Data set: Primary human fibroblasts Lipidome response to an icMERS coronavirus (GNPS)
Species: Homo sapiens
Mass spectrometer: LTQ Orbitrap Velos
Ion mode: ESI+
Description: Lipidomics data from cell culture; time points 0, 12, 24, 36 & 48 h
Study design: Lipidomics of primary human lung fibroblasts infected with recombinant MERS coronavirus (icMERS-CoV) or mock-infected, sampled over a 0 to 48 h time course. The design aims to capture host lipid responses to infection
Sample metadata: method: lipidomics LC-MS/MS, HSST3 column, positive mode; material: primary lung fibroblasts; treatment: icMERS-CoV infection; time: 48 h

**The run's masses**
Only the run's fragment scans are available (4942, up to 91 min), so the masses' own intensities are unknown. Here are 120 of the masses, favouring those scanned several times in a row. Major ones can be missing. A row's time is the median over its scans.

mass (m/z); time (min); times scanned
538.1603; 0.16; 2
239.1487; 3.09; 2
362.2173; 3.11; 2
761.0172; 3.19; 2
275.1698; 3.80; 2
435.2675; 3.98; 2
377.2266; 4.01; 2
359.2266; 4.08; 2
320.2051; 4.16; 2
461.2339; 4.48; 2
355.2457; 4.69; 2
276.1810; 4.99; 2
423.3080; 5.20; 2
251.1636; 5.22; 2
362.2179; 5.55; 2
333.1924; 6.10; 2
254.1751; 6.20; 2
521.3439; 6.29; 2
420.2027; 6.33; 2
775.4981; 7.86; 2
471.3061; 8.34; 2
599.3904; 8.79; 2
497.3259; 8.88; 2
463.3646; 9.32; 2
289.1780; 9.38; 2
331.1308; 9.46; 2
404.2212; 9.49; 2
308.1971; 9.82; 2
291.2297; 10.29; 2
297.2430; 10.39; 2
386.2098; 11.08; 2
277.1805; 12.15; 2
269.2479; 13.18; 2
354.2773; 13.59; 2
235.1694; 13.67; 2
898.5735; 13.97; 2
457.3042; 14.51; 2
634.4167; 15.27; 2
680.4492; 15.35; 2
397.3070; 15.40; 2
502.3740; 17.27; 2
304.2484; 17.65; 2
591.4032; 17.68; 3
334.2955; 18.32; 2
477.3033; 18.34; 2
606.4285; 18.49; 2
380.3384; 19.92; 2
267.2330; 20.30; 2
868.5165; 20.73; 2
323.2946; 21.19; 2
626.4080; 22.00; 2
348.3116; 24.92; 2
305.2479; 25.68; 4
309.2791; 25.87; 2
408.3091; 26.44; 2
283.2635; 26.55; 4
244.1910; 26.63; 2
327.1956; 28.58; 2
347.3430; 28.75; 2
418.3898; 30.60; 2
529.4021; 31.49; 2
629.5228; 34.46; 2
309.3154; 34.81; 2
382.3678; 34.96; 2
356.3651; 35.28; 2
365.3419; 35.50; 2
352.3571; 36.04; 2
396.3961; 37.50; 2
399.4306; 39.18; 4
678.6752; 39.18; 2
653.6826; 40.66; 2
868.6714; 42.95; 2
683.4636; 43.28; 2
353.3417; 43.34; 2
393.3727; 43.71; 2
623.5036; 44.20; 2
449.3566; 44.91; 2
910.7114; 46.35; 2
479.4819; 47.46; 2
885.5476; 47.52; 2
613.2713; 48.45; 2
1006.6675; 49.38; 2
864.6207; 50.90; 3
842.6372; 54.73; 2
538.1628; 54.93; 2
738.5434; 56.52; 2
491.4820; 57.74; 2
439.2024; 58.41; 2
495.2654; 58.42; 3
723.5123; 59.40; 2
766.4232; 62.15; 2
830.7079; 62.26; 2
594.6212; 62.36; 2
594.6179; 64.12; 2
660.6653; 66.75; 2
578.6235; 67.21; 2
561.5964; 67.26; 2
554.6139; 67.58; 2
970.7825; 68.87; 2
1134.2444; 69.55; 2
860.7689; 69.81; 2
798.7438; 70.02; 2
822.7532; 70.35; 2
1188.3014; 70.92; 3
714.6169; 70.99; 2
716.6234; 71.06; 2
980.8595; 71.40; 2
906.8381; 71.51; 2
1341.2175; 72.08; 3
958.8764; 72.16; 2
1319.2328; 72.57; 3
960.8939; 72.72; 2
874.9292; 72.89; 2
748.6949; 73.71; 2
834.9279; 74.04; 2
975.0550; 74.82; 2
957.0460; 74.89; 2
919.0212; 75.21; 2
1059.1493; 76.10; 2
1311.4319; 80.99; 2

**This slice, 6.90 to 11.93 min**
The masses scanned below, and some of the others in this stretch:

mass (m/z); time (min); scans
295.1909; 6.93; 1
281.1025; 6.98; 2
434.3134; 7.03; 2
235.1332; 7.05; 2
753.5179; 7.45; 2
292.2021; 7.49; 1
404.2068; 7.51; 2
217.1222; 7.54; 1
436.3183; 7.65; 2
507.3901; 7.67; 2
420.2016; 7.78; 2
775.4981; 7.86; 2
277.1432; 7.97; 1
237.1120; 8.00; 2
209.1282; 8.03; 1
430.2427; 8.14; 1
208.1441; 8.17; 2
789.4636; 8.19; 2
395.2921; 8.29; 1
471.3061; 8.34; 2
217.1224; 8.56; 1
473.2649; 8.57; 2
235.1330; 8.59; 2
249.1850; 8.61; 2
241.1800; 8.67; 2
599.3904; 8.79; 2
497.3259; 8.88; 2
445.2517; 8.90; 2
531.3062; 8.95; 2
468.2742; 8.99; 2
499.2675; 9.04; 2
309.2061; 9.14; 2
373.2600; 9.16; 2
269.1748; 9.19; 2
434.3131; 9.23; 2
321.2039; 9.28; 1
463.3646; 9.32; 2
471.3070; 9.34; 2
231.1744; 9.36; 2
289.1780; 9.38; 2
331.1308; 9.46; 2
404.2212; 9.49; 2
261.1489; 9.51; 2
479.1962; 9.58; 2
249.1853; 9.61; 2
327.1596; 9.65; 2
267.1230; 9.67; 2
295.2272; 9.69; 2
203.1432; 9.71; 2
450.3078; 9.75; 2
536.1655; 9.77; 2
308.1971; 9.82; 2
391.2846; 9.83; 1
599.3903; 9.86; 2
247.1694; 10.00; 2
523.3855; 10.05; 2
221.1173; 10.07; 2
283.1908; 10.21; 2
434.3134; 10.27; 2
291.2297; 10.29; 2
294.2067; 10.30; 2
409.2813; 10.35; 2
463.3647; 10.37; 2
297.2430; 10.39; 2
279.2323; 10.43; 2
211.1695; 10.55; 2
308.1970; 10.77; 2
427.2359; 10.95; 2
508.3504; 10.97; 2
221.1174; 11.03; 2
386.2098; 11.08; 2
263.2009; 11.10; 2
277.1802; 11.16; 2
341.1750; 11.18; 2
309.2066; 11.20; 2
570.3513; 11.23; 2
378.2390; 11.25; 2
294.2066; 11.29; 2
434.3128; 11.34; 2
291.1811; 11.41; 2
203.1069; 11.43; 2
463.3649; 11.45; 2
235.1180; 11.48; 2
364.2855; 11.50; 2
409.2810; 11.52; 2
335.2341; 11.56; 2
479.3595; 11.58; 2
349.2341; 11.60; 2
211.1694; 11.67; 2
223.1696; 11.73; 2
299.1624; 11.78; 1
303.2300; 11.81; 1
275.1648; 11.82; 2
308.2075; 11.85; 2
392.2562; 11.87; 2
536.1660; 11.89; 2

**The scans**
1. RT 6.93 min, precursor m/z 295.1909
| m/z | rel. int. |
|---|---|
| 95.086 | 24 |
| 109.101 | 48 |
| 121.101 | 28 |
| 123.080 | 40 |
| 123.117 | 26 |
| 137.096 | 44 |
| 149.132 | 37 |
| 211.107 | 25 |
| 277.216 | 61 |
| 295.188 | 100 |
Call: Losses from the precursor: C6H10O4 to 149.132. Small ions: 149.132 C11H17+, 123.117 C9H15+, 121.101 C9H13+, 109.101 C8H13+, 95.086 C7H11+.

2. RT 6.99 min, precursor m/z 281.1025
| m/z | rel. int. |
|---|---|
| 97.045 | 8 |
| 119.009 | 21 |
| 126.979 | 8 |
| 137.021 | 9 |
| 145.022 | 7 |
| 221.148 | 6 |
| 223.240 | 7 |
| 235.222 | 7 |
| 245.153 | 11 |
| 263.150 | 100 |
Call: Ion formula C14H17O6+; adduct and structure open. A better scan would help confirm this. Some main peaks are unassigned, so the spectrum may be mixed.

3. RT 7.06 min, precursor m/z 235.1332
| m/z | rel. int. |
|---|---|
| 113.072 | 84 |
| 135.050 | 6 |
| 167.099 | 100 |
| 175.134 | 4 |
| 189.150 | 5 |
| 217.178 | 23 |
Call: Ion formula C14H19O3+; adduct and structure open. A better scan would help confirm this. Some main peaks are unassigned, so the spectrum may be mixed.

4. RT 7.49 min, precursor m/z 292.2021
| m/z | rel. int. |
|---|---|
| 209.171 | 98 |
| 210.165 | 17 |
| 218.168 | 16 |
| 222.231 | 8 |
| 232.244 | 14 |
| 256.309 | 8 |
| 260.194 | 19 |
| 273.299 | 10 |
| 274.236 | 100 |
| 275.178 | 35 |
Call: Tentative composition C16H26N3O2+. A better scan would help confirm this.

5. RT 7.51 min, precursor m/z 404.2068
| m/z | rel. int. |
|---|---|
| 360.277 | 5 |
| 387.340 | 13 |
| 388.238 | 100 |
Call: Tentative composition C22H30NO6+. A better scan would help confirm this. Some main peaks are unassigned, so the spectrum may be mixed.

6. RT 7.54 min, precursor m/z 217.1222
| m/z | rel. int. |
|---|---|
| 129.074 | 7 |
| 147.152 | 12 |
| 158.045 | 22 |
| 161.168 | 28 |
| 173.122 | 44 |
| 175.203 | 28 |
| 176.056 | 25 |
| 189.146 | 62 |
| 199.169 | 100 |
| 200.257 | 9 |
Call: Ion formula C14H17O2+; adduct and structure open. A better scan would help confirm this. Some main peaks are unassigned, so the spectrum may be mixed.

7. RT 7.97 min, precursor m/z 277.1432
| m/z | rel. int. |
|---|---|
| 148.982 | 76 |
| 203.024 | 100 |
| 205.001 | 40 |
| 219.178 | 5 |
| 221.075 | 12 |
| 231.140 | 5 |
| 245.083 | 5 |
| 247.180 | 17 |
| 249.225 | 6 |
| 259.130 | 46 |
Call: Tentative composition C16H21O4+. A better scan would help confirm this.

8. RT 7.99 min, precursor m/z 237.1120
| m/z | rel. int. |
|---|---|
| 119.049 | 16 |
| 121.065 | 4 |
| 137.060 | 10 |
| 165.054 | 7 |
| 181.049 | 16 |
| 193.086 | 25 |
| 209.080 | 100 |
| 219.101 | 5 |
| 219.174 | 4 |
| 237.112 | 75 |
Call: Ion C13H17O4+, likely [M+H]+ of C13H16O4; structure open. Confidence 0.75.
Peaks:
- 119.049 C8H7O+ (C5H10O3 lost)
- 121.065 C8H9O+ (C5H8O3 lost)
- 137.060 C8H9O2+ (C5H8O2 lost)
- 165.054 C9H9O3+ (C4H8O lost)
- 181.049 C9H9O4+ (C4H8 lost)
- 193.086 C11H13O3+ (C2H4O lost)
- 209.080 C11H13O4+ (C2H4 lost)
- 219.101 C13H15O3+ (H2O lost)
- 237.112 C13H17O4+ (precursor)

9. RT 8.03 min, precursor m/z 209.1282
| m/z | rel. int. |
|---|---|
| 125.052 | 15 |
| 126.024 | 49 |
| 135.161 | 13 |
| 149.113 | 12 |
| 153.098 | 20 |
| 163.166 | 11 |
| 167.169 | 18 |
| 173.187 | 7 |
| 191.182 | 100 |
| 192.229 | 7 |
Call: Ion formula C11H17N2O2+; adduct and structure open. A better scan would help confirm this. Some main peaks are unassigned, so the spectrum may be mixed.

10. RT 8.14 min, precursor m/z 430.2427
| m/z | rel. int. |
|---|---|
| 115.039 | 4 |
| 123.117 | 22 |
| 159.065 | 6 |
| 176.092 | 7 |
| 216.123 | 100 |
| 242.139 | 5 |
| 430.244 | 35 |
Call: Likely COC(=O)CCC(=O)OCCN1C(C)(C)CC(OC(=O)CCC(=O)OC)CC1(C)C (C21H35NO8, [M+H]+). Confidence 0.76.
Ranked candidates for C21H35NO8 [M+H]+:
- COC(=O)CCC(=O)OCCN1C(C)(C)CC(OC(=O)CCC(=O)OC)CC1(C)C (0.76)
- something else (0.24)
Peaks:
- 115.039 C5H7O3+ (*C(=O)CCC(=O)OC)
- 123.117 C9H15+
- 159.065 C7H11O4+ (*CCOC(=O)CCC(=O)OC)
- 176.092 C7H14NO4+
- 216.123 C10H18NO4+
- 242.139 C12H20NO4+ (C9H16O4 lost)
- 430.244 C21H36NO8+ (precursor)

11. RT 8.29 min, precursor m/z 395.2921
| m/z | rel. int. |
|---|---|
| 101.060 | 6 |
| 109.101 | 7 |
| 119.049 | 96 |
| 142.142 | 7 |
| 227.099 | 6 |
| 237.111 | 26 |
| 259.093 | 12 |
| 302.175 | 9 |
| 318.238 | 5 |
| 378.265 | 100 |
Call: Losses from the precursor: NH3 to 378.265. Tentative formulas, best first: C22H39N2O4+ 0.72. If C22H39N2O4+: assigned ions: 378.265 C22H36NO4+, 237.111 C13H17O4+, 119.049 C8H7O+, 109.101 C8H13+, 101.060 C5H9O2+.

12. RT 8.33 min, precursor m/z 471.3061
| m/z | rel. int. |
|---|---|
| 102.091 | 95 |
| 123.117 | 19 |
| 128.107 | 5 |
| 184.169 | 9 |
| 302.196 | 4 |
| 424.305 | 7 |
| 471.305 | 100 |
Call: Ion C24H43N2O7+, likely [M+H]+ of C24H42N2O7; structure open. Confidence 0.79.
Peaks:
- 102.091 C5H12NO+
- 123.117 C9H15+
- 128.107 C7H14NO+
- 184.169 C11H22NO+
- 302.196 C15H28NO5+ (C9H15NO2 lost)
- 471.305 C24H43N2O7+ (precursor)

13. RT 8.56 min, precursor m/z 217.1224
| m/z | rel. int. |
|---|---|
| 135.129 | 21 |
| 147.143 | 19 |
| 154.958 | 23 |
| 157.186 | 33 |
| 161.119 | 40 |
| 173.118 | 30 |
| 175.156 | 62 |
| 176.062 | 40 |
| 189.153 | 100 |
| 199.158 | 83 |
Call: Ion formula C14H17O2+; adduct and structure open. A better scan would help confirm this. Some main peaks are unassigned, so the spectrum may be mixed.

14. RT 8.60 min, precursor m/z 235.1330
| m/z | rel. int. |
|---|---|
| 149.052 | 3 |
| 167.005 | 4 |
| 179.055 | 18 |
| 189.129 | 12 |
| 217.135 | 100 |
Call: Ion formula C14H19O3+; adduct and structure open. A better scan would help confirm this. Some main peaks are unassigned, so the spectrum may be mixed.

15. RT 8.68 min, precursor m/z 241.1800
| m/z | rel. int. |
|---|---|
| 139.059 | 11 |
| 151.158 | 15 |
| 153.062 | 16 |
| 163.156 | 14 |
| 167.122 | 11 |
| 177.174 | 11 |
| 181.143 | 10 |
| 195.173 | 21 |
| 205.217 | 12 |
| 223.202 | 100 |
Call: Ion formula C14H25O3+; adduct and structure open. A better scan would help confirm this. Some main peaks are unassigned, so the spectrum may be mixed.

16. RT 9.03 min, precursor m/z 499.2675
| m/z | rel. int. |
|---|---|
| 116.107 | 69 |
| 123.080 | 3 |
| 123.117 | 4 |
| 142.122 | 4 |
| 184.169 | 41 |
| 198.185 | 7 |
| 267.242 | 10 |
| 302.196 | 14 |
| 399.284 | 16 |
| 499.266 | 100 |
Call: Tentative composition C27H40NaO7+. Another ion of the same compound would help confirm this.

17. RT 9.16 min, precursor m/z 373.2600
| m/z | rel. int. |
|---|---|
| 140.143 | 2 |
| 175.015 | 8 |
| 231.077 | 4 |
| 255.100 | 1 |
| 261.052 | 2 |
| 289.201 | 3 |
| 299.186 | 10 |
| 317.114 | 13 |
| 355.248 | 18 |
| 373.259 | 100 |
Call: Losses from the precursor: H2O to 355.248. Small ions: 140.143 C9H18N+.

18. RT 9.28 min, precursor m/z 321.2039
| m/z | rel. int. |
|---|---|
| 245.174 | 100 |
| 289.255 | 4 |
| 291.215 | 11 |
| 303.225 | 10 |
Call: Tentative formulas, best first: C19H29O4+ 0.10.

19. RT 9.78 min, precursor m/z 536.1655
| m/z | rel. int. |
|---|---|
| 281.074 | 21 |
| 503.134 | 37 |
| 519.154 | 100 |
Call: Reads as siloxane background ion. A better scan would help confirm this. Confidence 0.93.

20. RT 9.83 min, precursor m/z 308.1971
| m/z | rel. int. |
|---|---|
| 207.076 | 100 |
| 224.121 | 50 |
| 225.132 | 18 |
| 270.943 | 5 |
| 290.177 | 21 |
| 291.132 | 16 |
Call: Ion formula C16H26N3O3+; adduct and structure open. A better scan would help confirm this.

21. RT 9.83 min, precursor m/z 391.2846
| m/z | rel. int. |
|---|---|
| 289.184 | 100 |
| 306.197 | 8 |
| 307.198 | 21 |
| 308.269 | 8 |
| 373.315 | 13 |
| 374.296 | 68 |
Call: Tentative composition C24H39O4+. A better scan would help confirm this. Some main peaks are unassigned, so the spectrum may be mixed.

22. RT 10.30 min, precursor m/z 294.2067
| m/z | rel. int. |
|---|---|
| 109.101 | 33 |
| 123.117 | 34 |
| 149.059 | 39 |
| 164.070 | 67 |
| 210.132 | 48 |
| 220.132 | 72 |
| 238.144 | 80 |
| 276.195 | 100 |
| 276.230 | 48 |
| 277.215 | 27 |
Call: Ion formula C17H28NO3+; adduct and structure open. Confidence 0.99.
Peaks:
- 109.101 C8H13+ (C9H15NO3 lost)
- 123.117 C9H15+ (C8H13NO3 lost)
- 149.059 C9H9O2+ (C8H19NO lost)
- 164.070 C9H10NO2+ (C8H18O lost)
- 220.132 C13H18NO2+ (C4H10O lost)
- 238.144 C13H20NO3+ (C4H8 lost)
- 276.195 C17H26NO2+ (H2O lost)

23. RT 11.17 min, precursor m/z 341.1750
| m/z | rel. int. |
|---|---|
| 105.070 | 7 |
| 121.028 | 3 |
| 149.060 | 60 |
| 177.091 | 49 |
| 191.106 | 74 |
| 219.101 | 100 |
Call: Ion formula C21H25O4+; adduct and structure open. Confidence 1.00.
Peaks:
- 105.070 C8H9+
- 149.060 C9H9O2+ (C12H16O2 lost)
- 177.091 C11H13O2+ (C10H12O2 lost)
- 191.106 C12H15O2+ (C9H10O2 lost)
- 219.101 C13H15O3+ (C8H10O lost)

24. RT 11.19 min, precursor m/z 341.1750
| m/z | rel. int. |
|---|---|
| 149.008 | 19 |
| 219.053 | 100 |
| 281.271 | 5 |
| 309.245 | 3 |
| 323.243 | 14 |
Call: Tentative composition C21H25O4+. A better scan would help confirm this. Some main peaks are unassigned, so the spectrum may be mixed.

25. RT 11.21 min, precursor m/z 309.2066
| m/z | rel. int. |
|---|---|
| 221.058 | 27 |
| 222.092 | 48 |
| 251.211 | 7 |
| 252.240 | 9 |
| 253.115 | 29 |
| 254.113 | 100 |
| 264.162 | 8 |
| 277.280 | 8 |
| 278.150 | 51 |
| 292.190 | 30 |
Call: Ion formula C18H29O4+; adduct and structure open. A better scan would help confirm this. Some main peaks are unassigned, so the spectrum may be mixed.

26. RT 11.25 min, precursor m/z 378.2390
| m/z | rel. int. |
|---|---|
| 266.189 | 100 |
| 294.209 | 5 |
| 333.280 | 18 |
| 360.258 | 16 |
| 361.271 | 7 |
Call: Tentative composition C20H32N3O4+. Confidence 0.67.
Peaks:
- 266.189 C19H24N+

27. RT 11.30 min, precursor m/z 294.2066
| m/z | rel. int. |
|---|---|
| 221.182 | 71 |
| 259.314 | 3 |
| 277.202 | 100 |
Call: Tentative composition C17H28NO3+. Confidence 0.83.
Peaks:
- 277.202 C17H27NO2+•

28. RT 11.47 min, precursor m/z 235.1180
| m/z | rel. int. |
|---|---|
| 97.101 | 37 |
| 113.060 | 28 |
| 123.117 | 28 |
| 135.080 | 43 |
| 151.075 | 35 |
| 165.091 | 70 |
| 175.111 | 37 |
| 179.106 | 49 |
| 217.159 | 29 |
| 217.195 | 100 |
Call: Small ions: 97.101 C7H13+.

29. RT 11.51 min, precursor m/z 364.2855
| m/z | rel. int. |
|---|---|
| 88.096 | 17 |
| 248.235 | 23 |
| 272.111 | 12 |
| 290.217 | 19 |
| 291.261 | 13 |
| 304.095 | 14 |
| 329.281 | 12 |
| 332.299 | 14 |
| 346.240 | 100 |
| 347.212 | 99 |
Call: Tentative composition C22H38NO3+. A better scan would help confirm this. Some main peaks are unassigned, so the spectrum may be mixed.

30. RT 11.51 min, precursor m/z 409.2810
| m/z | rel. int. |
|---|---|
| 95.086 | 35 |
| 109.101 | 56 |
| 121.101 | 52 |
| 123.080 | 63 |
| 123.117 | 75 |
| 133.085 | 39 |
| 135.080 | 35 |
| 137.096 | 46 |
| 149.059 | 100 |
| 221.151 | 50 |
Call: Small ions: 123.117 C9H15+, 121.101 C9H13+, 109.101 C8H13+, 95.086 C7H11+.

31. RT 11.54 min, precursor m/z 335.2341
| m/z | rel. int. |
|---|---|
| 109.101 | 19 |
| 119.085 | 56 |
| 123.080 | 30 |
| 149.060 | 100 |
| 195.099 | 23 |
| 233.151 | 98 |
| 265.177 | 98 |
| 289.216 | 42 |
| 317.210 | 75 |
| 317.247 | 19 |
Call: Small ions: 119.085 C9H11+, 109.101 C8H13+.

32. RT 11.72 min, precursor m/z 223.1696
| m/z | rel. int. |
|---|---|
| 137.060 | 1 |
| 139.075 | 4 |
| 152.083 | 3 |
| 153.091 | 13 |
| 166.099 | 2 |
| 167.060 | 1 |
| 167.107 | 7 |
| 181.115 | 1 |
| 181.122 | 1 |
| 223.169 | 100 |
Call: Ion C14H23O2+, likely [M+H]+ of C14H22O2; structure open. Confidence 0.97.
Peaks:
- 137.060 C8H9O2+ (C6H14 lost)
- 139.075 C8H11O2+ (C6H12 lost)
- 152.083 C9H12O2+•
- 153.091 C9H13O2+ (C5H10 lost)
- 166.099 C10H14O2+•
- 167.107 C10H15O2+ (C4H8 lost)
- 181.122 C11H17O2+ (C3H6 lost)
- 223.169 C14H23O2+ (precursor)

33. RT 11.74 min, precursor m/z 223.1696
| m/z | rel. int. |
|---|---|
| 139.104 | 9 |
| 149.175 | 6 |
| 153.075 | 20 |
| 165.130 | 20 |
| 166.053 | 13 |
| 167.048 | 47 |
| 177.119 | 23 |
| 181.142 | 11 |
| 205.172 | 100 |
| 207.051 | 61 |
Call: Ion formula C14H23O2+; adduct and structure open. A better scan would help confirm this. Some main peaks are unassigned, so the spectrum may be mixed.

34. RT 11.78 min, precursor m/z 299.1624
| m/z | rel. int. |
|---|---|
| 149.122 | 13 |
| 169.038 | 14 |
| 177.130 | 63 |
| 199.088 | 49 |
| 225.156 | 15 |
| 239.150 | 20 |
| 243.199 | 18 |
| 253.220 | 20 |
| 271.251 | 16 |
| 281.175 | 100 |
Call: Tentative composition C17H24NaO3+. Another ion of the same compound would help confirm this. Some main peaks are unassigned, so the spectrum may be mixed.

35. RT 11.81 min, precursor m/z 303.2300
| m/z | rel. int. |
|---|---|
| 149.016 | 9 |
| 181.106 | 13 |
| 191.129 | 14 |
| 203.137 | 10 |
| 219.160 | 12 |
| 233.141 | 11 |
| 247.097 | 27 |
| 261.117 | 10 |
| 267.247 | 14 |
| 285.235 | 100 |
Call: Tentative composition C18H32NaO2+. Another ion of the same compound would help confirm this.

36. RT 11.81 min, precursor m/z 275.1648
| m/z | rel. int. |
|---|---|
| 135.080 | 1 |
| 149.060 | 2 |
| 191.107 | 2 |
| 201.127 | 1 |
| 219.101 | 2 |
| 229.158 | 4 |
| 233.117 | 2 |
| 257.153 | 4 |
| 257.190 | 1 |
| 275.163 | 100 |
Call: Ion C17H23O3+, likely [M+H]+ of C17H22O3; structure open. Confidence 0.80.
Peaks:
- 135.080 C9H11O+ (C8H12O2 lost)
- 149.060 C9H9O2+ (C8H14O lost)
- 191.107 C12H15O2+ (C5H8O lost)
- 201.127 C14H17O+ (C3H6O2 lost)
- 219.101 C13H15O3+ (C4H8 lost)
- 229.158 C16H21O+ (CH2O2 lost)
- 233.117 C14H17O3+ (C3H6 lost)
- 257.153 C17H21O2+ (H2O lost)
- 275.163 C17H23O3+ (precursor)

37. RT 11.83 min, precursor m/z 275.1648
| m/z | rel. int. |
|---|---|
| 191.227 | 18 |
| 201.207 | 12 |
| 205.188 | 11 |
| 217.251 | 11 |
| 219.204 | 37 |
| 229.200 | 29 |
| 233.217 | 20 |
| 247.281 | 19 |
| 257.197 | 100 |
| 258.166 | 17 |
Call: Tentative composition C17H23O3+. A better scan would help confirm this. Some main peaks are unassigned, so the spectrum may be mixed.

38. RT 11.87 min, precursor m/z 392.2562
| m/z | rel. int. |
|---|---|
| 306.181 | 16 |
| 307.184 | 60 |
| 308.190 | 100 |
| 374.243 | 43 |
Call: Ion C21H34N3O4+, likely [M+H]+ of C21H33N3O4; structure open. Confidence 0.93.
Ranked candidates for C21H33N3O4 [M+H]+:
- CC(C)(C)C(=O)Nc1cc(NC(=O)C(C)(C)C)c(O)c(NC(=O)C(C)(C)C)c1 (in silico) (0.04)
- CC(C)CC(=O)Nc1cc(NC(=O)CC(C)C)c(O)c(NC(=O)CC(C)C)c1 (in silico) (0.04)
- CCCCC(=O)Nc1cc(NC(=O)CCCC)c(O)c(NC(=O)CCCC)c1 (in silico) (0.03)
- something else (0.89)
Peaks:
- 306.181 C16H24N3O3+ (C5H10O lost)
- 308.190 C20H24N2O+•
- 374.243 C21H32N3O3+ (H2O lost)

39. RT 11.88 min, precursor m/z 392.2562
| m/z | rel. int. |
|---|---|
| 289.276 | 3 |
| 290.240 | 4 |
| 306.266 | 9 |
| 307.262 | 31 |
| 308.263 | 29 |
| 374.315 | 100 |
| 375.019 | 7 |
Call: Ion formula C21H34N3O4+; adduct and structure open. A better scan would help confirm this. Some main peaks are unassigned, so the spectrum may be mixed.

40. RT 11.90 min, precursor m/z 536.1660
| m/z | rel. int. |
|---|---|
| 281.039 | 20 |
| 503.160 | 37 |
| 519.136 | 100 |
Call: Reads as siloxane background ion. A better scan would help confirm this. Confidence 0.93.

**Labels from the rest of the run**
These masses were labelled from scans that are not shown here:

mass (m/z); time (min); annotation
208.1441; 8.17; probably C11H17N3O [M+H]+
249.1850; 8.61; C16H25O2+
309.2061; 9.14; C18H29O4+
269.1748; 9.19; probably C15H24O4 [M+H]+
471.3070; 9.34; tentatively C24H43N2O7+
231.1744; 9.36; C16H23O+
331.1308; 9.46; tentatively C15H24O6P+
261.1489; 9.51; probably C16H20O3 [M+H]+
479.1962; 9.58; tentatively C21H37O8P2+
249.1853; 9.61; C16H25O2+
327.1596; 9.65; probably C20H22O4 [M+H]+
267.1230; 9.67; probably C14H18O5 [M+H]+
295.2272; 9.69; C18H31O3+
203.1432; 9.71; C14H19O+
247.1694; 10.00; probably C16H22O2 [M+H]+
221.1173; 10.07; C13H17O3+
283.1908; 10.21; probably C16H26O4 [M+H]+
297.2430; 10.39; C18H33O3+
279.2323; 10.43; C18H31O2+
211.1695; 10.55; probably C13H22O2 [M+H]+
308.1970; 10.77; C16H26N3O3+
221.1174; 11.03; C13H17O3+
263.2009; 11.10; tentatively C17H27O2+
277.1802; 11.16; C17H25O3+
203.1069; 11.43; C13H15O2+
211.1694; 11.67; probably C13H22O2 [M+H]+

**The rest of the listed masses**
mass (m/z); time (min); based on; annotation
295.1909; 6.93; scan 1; unlabelled
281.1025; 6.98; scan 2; probably C14H17O6+ (the spectrum may be mixed)
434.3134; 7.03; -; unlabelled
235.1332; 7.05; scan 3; probably C14H19O3+ (the spectrum may be mixed)
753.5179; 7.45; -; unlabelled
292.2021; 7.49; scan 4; tentatively C16H26N3O2+
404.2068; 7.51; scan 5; tentatively C22H30NO6+ (the spectrum may be mixed)
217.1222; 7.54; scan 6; probably C14H17O2+ (the spectrum may be mixed)
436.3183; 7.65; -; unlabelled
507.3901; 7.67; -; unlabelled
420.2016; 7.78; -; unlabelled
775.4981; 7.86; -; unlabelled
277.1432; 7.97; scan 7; tentatively C16H21O4+
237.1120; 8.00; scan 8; probably C13H16O4 [M+H]+
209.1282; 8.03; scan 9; probably C11H17N2O2+ (the spectrum may be mixed)
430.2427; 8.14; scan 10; likely COC(=O)CCC(=O)OCCN1C(C)(C)CC(OC(=O)CCC(=O)OC)CC1(C)C, C21H35NO8 [M+H]+, usually a lab contaminant
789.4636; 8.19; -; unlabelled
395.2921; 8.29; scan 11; unlabelled
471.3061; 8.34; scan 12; probably C24H42N2O7 [M+H]+
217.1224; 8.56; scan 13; probably C14H17O2+ (the spectrum may be mixed)
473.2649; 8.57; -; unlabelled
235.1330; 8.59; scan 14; probably C14H19O3+ (the spectrum may be mixed)
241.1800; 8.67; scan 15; probably C14H25O3+ (the spectrum may be mixed)
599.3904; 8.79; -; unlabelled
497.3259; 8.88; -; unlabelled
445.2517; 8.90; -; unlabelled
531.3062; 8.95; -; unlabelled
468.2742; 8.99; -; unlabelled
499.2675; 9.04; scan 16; tentatively C27H40NaO7+
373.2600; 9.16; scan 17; unlabelled
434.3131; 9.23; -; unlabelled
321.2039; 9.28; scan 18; unlabelled
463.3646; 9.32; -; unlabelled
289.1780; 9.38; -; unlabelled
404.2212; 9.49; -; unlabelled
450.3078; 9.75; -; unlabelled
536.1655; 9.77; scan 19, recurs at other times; probably a siloxane background ion (perhaps background, or a peak's tail)
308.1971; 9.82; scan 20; probably C16H26N3O3+
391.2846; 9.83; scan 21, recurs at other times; tentatively C24H39O4+ (the spectrum may be mixed) (perhaps background, or a peak's tail)
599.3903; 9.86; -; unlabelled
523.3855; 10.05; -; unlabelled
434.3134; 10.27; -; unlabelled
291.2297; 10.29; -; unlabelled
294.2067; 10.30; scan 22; C17H28NO3+
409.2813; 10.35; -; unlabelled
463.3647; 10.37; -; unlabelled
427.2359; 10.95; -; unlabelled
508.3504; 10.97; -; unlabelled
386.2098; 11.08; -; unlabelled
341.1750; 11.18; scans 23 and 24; C21H25O4+
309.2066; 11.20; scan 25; probably C18H29O4+ (the spectrum may be mixed)
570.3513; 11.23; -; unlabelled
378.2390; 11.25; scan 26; tentatively C20H32N3O4+
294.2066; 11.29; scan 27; tentatively C17H28NO3+
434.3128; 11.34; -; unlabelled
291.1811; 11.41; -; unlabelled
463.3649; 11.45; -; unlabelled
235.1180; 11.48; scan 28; unlabelled
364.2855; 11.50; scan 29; tentatively C22H38NO3+ (the spectrum may be mixed)
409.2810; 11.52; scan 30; unlabelled
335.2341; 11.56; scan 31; unlabelled
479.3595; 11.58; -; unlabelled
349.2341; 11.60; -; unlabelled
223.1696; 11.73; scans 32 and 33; probably C14H22O2 [M+H]+
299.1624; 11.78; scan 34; tentatively C17H24NaO3+ (the spectrum may be mixed)
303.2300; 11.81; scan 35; tentatively C18H32NaO2+
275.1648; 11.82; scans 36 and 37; probably C17H22O3 [M+H]+
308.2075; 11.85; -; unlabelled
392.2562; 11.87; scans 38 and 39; probably C21H33N3O4 [M+H]+
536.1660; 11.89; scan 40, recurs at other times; probably a siloxane background ion (perhaps background, or a peak's tail)